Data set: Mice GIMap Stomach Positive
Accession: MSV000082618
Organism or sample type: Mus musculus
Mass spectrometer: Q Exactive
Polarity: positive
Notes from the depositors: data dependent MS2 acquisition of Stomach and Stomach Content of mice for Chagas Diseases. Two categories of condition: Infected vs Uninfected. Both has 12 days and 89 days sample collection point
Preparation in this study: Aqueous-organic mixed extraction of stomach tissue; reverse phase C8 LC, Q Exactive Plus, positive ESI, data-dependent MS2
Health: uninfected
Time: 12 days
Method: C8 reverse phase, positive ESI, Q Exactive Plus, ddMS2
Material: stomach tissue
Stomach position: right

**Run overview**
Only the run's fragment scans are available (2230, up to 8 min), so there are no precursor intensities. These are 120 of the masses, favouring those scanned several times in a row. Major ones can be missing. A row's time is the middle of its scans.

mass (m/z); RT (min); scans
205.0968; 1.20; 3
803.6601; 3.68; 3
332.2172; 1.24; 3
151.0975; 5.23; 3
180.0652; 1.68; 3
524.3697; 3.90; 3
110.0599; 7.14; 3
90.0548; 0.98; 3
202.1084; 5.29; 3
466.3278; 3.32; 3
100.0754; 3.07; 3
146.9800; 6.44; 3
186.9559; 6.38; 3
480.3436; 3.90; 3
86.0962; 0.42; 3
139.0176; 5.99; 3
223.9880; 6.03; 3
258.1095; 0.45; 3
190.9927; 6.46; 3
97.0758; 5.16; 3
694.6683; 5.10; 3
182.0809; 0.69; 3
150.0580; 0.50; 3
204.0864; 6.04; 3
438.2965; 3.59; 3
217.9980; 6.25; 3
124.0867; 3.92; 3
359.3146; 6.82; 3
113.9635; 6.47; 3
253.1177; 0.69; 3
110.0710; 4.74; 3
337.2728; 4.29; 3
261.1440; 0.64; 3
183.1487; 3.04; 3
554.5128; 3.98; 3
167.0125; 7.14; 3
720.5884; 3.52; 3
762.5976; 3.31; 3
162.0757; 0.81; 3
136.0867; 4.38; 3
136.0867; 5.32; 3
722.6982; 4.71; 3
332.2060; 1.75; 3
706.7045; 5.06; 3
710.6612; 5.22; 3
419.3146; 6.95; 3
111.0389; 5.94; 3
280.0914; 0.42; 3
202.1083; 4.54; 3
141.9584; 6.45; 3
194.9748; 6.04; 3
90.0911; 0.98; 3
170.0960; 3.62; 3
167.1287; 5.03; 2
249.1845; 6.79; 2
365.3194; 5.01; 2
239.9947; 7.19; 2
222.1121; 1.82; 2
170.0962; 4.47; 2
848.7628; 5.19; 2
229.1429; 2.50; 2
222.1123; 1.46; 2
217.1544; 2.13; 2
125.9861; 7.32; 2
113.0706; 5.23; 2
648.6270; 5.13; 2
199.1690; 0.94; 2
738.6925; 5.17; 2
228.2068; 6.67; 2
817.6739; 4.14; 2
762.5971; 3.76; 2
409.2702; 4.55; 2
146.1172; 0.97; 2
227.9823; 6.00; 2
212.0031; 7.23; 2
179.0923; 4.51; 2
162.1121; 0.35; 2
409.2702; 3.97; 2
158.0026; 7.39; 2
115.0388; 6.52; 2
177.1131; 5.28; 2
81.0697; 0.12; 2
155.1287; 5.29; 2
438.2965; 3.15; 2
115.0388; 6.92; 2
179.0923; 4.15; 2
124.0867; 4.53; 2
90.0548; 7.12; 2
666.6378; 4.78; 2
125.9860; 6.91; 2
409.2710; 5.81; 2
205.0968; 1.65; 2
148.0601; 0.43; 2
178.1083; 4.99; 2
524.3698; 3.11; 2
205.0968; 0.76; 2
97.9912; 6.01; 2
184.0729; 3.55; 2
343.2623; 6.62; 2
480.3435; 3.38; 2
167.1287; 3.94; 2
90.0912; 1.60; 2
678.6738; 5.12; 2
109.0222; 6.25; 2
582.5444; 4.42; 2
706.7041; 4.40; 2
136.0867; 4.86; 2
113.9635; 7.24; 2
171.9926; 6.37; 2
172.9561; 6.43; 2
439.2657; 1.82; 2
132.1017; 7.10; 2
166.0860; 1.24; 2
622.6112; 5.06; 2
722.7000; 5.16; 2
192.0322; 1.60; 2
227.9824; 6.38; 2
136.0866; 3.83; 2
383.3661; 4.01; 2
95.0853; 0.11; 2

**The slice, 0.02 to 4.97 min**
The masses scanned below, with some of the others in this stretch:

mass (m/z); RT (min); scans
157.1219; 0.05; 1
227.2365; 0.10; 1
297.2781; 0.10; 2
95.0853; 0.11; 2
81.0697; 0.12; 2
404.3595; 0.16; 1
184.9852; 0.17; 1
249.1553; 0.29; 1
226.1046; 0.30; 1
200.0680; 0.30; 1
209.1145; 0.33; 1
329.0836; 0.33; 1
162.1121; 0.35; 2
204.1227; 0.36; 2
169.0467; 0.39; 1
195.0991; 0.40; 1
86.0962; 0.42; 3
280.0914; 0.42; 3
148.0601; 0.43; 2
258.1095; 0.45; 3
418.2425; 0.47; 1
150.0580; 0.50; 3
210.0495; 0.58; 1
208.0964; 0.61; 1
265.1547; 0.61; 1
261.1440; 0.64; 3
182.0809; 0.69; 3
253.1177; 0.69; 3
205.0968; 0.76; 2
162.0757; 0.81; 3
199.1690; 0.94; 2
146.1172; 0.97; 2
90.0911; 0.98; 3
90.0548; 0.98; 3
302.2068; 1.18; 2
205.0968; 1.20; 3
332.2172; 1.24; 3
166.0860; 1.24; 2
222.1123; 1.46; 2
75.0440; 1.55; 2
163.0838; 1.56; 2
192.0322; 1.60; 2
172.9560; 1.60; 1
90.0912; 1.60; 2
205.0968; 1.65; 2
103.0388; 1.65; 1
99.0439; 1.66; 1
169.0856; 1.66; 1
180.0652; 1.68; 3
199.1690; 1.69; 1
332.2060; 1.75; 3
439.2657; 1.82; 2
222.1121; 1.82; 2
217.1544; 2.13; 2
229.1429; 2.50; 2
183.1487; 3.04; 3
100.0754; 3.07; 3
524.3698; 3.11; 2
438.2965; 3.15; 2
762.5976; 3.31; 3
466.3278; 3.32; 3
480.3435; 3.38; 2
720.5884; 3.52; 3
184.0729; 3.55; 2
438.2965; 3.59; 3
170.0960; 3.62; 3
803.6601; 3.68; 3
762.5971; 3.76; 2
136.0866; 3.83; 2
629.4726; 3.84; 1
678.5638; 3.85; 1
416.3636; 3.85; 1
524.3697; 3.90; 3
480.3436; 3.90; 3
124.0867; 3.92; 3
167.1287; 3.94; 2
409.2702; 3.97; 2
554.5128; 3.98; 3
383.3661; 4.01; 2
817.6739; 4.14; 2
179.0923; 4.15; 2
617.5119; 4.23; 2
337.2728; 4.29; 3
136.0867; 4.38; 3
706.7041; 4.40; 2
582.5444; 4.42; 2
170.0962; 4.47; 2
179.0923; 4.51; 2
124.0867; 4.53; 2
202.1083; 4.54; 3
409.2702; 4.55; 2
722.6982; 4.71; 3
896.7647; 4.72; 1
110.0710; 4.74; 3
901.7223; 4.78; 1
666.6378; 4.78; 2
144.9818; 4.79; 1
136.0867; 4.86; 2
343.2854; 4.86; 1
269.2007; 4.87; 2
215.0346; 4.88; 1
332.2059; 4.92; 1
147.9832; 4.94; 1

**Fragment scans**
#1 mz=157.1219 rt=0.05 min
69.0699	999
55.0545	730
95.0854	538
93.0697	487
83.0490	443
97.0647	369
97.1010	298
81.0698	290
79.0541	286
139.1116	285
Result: Mass differences fit H2O to 139.1116, C2H4O2 to 97.1010. By mass alone: 139.1116 C9H15O+, 97.1010 C7H13+, 97.0647 C6H9O+, 95.0854 C7H11+, 83.0490 C5H7O+, 81.0698 C6H9+, 69.0699 C5H9+, 55.0545 C4H7+.

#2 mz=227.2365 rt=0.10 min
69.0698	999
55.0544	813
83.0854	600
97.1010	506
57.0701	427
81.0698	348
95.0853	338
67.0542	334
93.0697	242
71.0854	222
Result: By mass alone: 97.1010 C7H13+, 83.0854 C6H11+, 71.0854 C5H11+, 69.0698 C5H9+, 57.0701 C4H9+, 55.0544 C4H7+.

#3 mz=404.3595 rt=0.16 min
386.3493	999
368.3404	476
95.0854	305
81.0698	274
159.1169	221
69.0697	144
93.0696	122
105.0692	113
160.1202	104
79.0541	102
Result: Mass differences fit H2O to 386.3493. By mass alone: 159.1169 C12H15+, 105.0692 C8H9+, 95.0854 C7H11+, 93.0696 C7H9+, 81.0698 C6H9+, 79.0541 C6H7+, 69.0697 C5H9+.

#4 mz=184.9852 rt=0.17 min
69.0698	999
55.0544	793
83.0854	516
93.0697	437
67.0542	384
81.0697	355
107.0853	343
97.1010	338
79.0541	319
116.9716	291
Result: No confident match or formula.

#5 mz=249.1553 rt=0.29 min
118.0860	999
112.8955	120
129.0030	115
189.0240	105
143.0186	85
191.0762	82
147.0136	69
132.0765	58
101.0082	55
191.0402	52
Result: Ion formula probably C9H21N4O4+. Another ion of the same compound would help confirm this.
Peaks:
- 191.0762 = C5H11N4O4+
- 132.0765 = C4H10N3O2+
- 118.0860 = C5H12NO2+

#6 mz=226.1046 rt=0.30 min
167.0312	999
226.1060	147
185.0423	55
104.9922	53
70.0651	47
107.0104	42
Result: [M+Na]+ of C9H17NO4; best candidate, uncertain: Acetylcarnitine, CC(=O)OC(CC(=O)O)C[N+](C)(C)C.
Peaks:
- 226.1060 = precursor
- 167.0312 = C6H8NaO4+
- 107.0104 = C4H4NaO2+
- 70.0651 = C4H8N+
Ranked candidates for C9H18NO4 [M+Na]+:
- Acetylcarnitine, CC(=O)OC(CC(=O)O)C[N+](C)(C)C (0.62)
- something else (0.38)

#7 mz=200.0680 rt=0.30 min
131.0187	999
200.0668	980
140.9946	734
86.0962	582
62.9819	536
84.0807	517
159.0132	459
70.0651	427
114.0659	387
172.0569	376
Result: Composition C7H15KNO3+; not identified further. Another ion of the same compound would help confirm this.

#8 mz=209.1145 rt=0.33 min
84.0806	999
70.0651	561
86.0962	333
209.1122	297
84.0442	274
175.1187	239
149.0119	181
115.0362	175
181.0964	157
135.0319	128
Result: By mass alone: 86.0962 C5H12N+, 84.0806 C5H10N+, 70.0651 C4H8N+.

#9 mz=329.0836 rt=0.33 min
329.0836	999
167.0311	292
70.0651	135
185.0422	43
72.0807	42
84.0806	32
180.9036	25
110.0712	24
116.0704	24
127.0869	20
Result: Mass differences fit C6H10O5 to 167.0311. By mass alone: 127.0869 C6H11N2O+, 116.0704 C5H10NO2+, 110.0712 C5H8N3+, 84.0806 C5H10N+, 72.0807 C4H10N+, 70.0651 C4H8N+.

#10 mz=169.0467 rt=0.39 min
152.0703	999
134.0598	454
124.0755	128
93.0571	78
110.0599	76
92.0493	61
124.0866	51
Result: Ion formula probably C6H10NaO4+. Another ion of the same compound would help confirm this. Some main peaks are unassigned, so the spectrum may be mixed.

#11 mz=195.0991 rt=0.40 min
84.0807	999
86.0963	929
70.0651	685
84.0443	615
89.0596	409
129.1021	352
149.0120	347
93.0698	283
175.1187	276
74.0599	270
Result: By mass alone: 129.1021 C6H13N2O+, 89.0596 C4H9O2+, 86.0963 C5H12N+, 84.0807 C5H10N+, 74.0599 C3H8NO+, 70.0651 C4H8N+.

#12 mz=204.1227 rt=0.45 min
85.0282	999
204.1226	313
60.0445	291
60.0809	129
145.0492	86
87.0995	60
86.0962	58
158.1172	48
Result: Comes out with scan 6, and together they fit one molecule, C9H17NO4, as [M+Na]+ there and [M+H]+ here. [M+H]+ of C9H17NO4. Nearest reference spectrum Acetylcarnitine, CC(=O)OC(CC(=O)[O-])C[N+](C)(C)C; the fit is partial, so an isomer is as likely. Class: Lipids and lipid-like molecules / Fatty Acyls.
Peaks:
- 204.1226 = precursor
- 145.0492 = C6H9O4+
- 85.0282 = C4H5O2+
- 60.0809 = C3H10N+

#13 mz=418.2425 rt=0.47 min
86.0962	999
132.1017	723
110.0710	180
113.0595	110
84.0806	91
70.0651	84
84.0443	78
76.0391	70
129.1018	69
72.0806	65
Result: Ion formula probably C20H36NO8+.
Peaks:
- 132.1017 = C6H14NO2+
- 113.0595 = C6H9O2+
- 86.0962 = C5H12N+
- 84.0806 = C5H10N+
- 84.0443 = C4H6NO+
- 76.0391 = C2H6NO2+
- 72.0806 = C4H10N+
- 70.0651 = C4H8N+

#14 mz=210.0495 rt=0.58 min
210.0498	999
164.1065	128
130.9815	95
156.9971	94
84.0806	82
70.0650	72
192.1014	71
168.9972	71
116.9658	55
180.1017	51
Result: Not annotated.

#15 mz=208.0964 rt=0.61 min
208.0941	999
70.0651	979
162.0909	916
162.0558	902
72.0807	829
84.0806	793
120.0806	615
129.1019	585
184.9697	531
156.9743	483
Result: Mass differences fit CH2O2 to 162.0909, C2H6O to 162.0558. By mass alone: 129.1019 C6H13N2O+, 120.0806 C8H10N+, 84.0806 C5H10N+, 72.0807 C4H10N+, 70.0651 C4H8N+.

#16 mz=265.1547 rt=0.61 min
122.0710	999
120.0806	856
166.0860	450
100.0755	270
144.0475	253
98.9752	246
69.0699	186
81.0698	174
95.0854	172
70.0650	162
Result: Ion C14H21N2O3+, likely [M+H]+ of C14H20N2O3; structure open. A better scan would help confirm this.
Peaks:
- 166.0860 = C9H12NO2+
- 120.0806 = C8H10N+
- 100.0755 = C5H10NO+
- 95.0854 = C7H11+
- 81.0698 = C6H9+
- 70.0650 = C4H8N+
- 69.0699 = C5H9+

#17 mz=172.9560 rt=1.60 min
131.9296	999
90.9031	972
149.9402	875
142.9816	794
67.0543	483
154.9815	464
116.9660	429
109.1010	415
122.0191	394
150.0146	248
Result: Not annotated.

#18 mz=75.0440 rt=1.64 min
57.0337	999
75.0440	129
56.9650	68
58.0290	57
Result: Ion C3H7O2+, likely [M+H]+ of C3H6O2; structure open.
Peaks:
- 75.0440 = precursor
- 57.0337 = C3H5O+
Ranked candidates:
- propionate, CCC(=O)O as [M+H]+ (0.21)
- Reuterin, O=CCCO as [M+H]+ (0.13)
- Hydroxyacetone, CC(=O)CO as [M+H]+ (0.11)
- Glycerol, OCC(O)CO as [M+H-H2O]+ (0.05)
- something else (0.50)

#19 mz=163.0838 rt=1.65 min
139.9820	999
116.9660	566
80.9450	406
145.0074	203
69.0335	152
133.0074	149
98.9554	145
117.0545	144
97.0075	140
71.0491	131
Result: By mass alone: 117.0545 C5H9O3+, 71.0491 C4H7O+, 69.0335 C4H5O+.

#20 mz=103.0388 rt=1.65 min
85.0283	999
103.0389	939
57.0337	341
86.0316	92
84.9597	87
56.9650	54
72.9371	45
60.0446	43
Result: Ion formula probably C4H7O3+.
Peaks:
- 103.0389 = precursor
- 85.0283 = C4H5O2+
- 57.0337 = C3H5O+

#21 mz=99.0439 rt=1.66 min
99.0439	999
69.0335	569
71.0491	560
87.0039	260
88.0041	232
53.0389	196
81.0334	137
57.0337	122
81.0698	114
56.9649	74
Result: Ion formula probably C5H7O2+.
Peaks:
- 99.0439 = precursor
- 81.0334 = C5H5O+
- 71.0491 = C4H7O+
- 69.0335 = C4H5O+
- 57.0337 = C3H5O+
- 53.0389 = C4H5+
Ranked candidates:
- 4-methylfuran-3-one, CC1=COCC1=O as [M+H]+ (0.06)
- Levulinic acid, CC(=O)CCC(=O)O as [M+H-H2O]+ (0.04)
- something else (0.90)

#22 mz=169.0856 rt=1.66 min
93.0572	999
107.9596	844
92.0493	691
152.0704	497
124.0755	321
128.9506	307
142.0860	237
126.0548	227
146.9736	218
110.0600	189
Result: Ion formula probably C9H13O3+. The call may need more than this one scan. Some main peaks are unassigned, so the spectrum may be mixed.

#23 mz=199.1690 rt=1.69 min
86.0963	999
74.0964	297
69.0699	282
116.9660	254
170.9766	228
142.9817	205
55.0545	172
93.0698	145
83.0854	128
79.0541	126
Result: By mass alone: 83.0854 C6H11+, 69.0699 C5H9+, 55.0545 C4H7+.

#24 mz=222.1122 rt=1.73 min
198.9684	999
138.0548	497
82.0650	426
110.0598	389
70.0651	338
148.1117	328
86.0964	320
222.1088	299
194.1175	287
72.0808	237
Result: Composition C12H16NO3+; not identified further.
Peaks:
- 194.1175 = C11H16NO2+
- 148.1117 = C10H14N+
- 138.0548 = C7H8NO2+
- 110.0598 = C6H8NO+
- 86.0964 = C5H12N+
- 82.0650 = C5H8N+
- 72.0808 = C4H10N+
- 70.0651 = C4H8N+
Ranked candidates:
- CCC(C)C1C(=O)OCc2ccc(C=O)n21 as [M+H]+ (0.22)
- CC(C)CC1C(=O)OCc2ccc(C=O)n21 as [M+H]+ (0.06)
- 1-(5-carboxypentyl)pyrraline, O=Cc1ccc(CO)n1CCCCCC(=O)O as [M+H-H2O]+ (0.05)
- something else (0.67)

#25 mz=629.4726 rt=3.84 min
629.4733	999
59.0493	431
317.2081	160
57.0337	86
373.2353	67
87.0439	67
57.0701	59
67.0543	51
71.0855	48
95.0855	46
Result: Ion formula probably C37H66NaO6+.
Peaks:
- 629.4733 = precursor
- 373.2353 = C21H34NaO4+
- 317.2081 = C18H30NaO3+
- 95.0855 = C7H11+
- 87.0439 = C4H7O2+
- 71.0855 = C5H11+
- 67.0543 = C5H7+
- 59.0493 = C3H7O+
- 57.0701 = C4H9+
- 57.0337 = C3H5O+

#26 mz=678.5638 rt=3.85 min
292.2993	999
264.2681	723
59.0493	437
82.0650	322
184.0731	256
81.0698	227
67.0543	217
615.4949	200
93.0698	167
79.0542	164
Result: Ion formula probably C41H76NO6+. The call may need more than this one scan.
Peaks:
- 292.2993 = C20H38N+
- 264.2681 = C18H34N+
- 93.0698 = C7H9+
- 81.0698 = C6H9+
- 79.0542 = C6H7+
- 67.0543 = C5H7+
- 59.0493 = C3H7O+

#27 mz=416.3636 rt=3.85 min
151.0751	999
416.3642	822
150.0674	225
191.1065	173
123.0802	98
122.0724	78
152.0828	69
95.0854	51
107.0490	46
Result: By mass alone: 151.0751 C9H11O2+, 123.0802 C8H11O+, 95.0854 C7H11+.

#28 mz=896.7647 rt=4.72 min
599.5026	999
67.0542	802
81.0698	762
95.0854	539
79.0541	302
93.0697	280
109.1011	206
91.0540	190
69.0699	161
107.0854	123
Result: Lipid: TG 54:6 (C57H98O6, [M+NH4]+).
Peaks:
- 599.5026 = C39H67O4+
- 109.1011 = C8H13+
- 107.0854 = C8H11+
- 95.0854 = C7H11+
- 93.0697 = C7H9+
- 91.0540 = C7H7+
- 81.0698 = C6H9+
- 79.0541 = C6H7+
- 69.0699 = C5H9+
- 67.0542 = C5H7+

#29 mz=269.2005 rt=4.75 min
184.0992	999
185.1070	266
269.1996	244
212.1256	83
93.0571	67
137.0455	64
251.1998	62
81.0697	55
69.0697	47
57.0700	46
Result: [M+H]+ of C18H24N2, probably 6PPD, CC(C)CC(C)Nc1ccc(Nc2ccccc2)cc1. Likely class: Organonitrogen compounds.
Peaks:
- 269.1996 = precursor
- 185.1070 = C12H13N2+
- 184.0992 = C12H12N2+•
- 81.0697 = C6H9+
- 69.0697 = C5H9+
- 57.0700 = C4H9+ (*CC(C)C)
Ranked candidates for C18H24N2 [M+H]+:
- 6PPD, CC(C)CC(C)Nc1ccc(Nc2ccccc2)cc1 (0.84)
- something else (0.16)

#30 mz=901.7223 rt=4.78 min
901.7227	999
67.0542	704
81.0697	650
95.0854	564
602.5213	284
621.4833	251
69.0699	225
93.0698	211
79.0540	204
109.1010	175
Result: Comes out with scan 28, and the two masses fit one molecule, C57H98O6, as [M+NH4]+ there and [M+Na]+ here. That would make the ion C57H98NaO6+.
Peaks:
- 901.7227 = precursor
- 621.4833 = C39H66NaO4+
- 109.1010 = C8H13+
- 95.0854 = C7H11+
- 93.0698 = C7H9+
- 81.0697 = C6H9+
- 79.0540 = C6H7+
- 69.0699 = C5H9+
- 67.0542 = C5H7+

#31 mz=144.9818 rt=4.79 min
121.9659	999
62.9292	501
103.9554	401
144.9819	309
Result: Reads as inorganic or metal-containing ion.

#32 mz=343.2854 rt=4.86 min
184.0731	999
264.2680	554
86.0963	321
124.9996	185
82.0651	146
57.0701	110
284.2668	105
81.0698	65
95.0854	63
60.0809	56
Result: By mass alone: 95.0854 C7H11+, 86.0963 C5H12N+, 82.0651 C5H8N+, 81.0698 C6H9+, 60.0809 C3H10N+, 57.0701 C4H9+.

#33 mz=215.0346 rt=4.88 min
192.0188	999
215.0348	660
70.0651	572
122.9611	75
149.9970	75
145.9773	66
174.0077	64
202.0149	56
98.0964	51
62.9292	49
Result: Likely iron adduct ion: FeC6H13N3O2+.

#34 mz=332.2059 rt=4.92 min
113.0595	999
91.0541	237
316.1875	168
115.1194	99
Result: Ion formula probably C16H30NO6+. A better scan would help confirm this.
Peaks:
- 113.0595 = C6H9O2+
- 91.0541 = C7H7+

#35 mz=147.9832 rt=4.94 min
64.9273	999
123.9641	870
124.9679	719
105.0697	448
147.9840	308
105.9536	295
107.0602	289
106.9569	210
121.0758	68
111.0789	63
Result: Reads as inorganic or metal-containing ion.

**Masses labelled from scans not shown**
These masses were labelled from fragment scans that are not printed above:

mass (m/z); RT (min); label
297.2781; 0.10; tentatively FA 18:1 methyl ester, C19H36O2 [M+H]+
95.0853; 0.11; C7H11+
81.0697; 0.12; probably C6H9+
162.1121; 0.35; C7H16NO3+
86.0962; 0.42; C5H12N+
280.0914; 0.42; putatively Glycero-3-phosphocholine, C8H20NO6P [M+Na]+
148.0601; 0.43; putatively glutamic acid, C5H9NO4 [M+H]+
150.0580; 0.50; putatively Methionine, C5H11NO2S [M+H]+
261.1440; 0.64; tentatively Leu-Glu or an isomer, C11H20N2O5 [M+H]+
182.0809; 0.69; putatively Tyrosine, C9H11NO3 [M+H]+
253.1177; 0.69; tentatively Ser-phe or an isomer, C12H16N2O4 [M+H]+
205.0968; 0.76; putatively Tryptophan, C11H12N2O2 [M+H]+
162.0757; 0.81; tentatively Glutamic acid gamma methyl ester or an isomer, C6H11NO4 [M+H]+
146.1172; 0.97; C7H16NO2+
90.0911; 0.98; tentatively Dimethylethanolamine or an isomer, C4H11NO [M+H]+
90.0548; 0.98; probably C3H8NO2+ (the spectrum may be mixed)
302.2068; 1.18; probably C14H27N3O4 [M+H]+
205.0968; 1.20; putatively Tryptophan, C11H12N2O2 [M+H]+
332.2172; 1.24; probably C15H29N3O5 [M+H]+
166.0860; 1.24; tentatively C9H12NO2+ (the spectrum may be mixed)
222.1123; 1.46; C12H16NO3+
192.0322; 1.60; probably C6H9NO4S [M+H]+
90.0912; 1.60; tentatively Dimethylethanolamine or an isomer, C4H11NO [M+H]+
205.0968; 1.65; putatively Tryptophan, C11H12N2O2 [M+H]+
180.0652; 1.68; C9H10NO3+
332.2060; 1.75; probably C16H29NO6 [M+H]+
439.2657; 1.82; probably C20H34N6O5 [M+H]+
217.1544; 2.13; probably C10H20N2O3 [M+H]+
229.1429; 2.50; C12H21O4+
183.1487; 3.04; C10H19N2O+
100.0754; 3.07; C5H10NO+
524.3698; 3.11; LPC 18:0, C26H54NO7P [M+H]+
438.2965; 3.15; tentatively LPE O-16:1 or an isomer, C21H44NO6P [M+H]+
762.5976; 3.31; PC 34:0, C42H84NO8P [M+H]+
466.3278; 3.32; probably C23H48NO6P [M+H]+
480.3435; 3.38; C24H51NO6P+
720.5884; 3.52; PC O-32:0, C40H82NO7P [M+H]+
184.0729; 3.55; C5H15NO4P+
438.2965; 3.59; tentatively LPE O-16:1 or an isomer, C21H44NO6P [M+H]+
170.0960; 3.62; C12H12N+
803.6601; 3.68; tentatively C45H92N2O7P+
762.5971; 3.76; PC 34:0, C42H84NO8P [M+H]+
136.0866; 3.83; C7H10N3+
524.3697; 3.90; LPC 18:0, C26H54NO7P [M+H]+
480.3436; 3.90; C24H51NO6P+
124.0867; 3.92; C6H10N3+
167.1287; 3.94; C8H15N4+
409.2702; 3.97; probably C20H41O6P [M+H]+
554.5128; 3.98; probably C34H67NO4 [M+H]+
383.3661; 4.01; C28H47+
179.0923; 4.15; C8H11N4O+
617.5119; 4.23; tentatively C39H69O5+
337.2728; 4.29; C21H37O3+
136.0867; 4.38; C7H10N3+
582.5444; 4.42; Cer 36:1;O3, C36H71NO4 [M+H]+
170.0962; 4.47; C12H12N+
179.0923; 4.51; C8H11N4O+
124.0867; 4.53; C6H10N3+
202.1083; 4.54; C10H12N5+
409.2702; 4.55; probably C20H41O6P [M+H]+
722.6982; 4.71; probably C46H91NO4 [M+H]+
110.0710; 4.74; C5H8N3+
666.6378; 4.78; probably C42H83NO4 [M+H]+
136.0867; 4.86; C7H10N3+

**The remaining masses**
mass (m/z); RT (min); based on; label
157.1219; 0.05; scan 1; no label
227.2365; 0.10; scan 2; no label
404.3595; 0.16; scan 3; no label
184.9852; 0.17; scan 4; no label
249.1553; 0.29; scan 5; tentatively C9H21N4O4+
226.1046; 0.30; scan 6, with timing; probably [M+Na]+ of the molecule that gives 204.1227 (tentatively Acetylcarnitine or an isomer)
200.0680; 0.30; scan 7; probably C7H15KNO3+
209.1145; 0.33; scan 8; no label
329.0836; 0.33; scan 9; no label
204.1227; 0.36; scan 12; tentatively Acetylcarnitine or an isomer, C9H17NO4 [M+H]+
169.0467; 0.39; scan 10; tentatively C6H10NaO4+ (the spectrum may be mixed)
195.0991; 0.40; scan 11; no label
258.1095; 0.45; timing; probably [M+H]+ of the molecule that gives 280.0914 (putatively Glycero-3-phosphocholine)
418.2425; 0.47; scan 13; tentatively C20H36NO8+
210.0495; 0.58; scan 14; no label
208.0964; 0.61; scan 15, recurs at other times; no label (perhaps background, or a peak's tail)
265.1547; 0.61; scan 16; probably C14H20N2O3 [M+H]+
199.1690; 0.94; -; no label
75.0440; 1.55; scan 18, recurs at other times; probably C3H6O2 [M+H]+ (perhaps background, or a peak's tail)
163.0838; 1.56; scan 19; no label
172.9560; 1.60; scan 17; no label
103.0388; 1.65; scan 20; tentatively C4H7O3+
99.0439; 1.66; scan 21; tentatively C5H7O2+
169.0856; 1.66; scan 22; tentatively C9H13O3+ (the spectrum may be mixed)
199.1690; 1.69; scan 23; no label
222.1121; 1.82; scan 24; C12H16NO3+
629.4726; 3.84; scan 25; tentatively C37H66NaO6+
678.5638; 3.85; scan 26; tentatively C41H76NO6+
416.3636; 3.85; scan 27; no label
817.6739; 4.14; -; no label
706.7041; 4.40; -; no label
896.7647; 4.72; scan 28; TG 54:6, C57H98O6 [M+NH4]+
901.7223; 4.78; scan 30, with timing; probably [M+Na]+ of the molecule that gives 896.7647 (TG 54:6)
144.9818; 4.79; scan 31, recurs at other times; probably an inorganic or metal-containing ion (perhaps background, or a peak's tail)
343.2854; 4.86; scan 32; no label
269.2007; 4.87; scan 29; likely 6PPD, C18H24N2 [M+H]+, usually a lab contaminant
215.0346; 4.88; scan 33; probably an iron adduct ion
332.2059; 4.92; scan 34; tentatively C16H30NO6+
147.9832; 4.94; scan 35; probably an inorganic or metal-containing ion

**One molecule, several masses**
- At 0.36 min, 2 masses probably come from one molecule, tentatively Acetylcarnitine or an isomer (C9H17NO4): 204.1227 [M+H]+ and 226.1046 [M+Na]+.
- At 0.42 min, 2 masses probably come from one molecule, putatively Glycero-3-phosphocholine (C8H20NO6P): 280.0914 [M+Na]+ and 258.1095 [M+H]+.
- At 4.72 min, 2 masses probably come from one molecule, TG 54:6 (C57H98O6): 896.7647 [M+NH4]+ and 901.7223 [M+Na]+.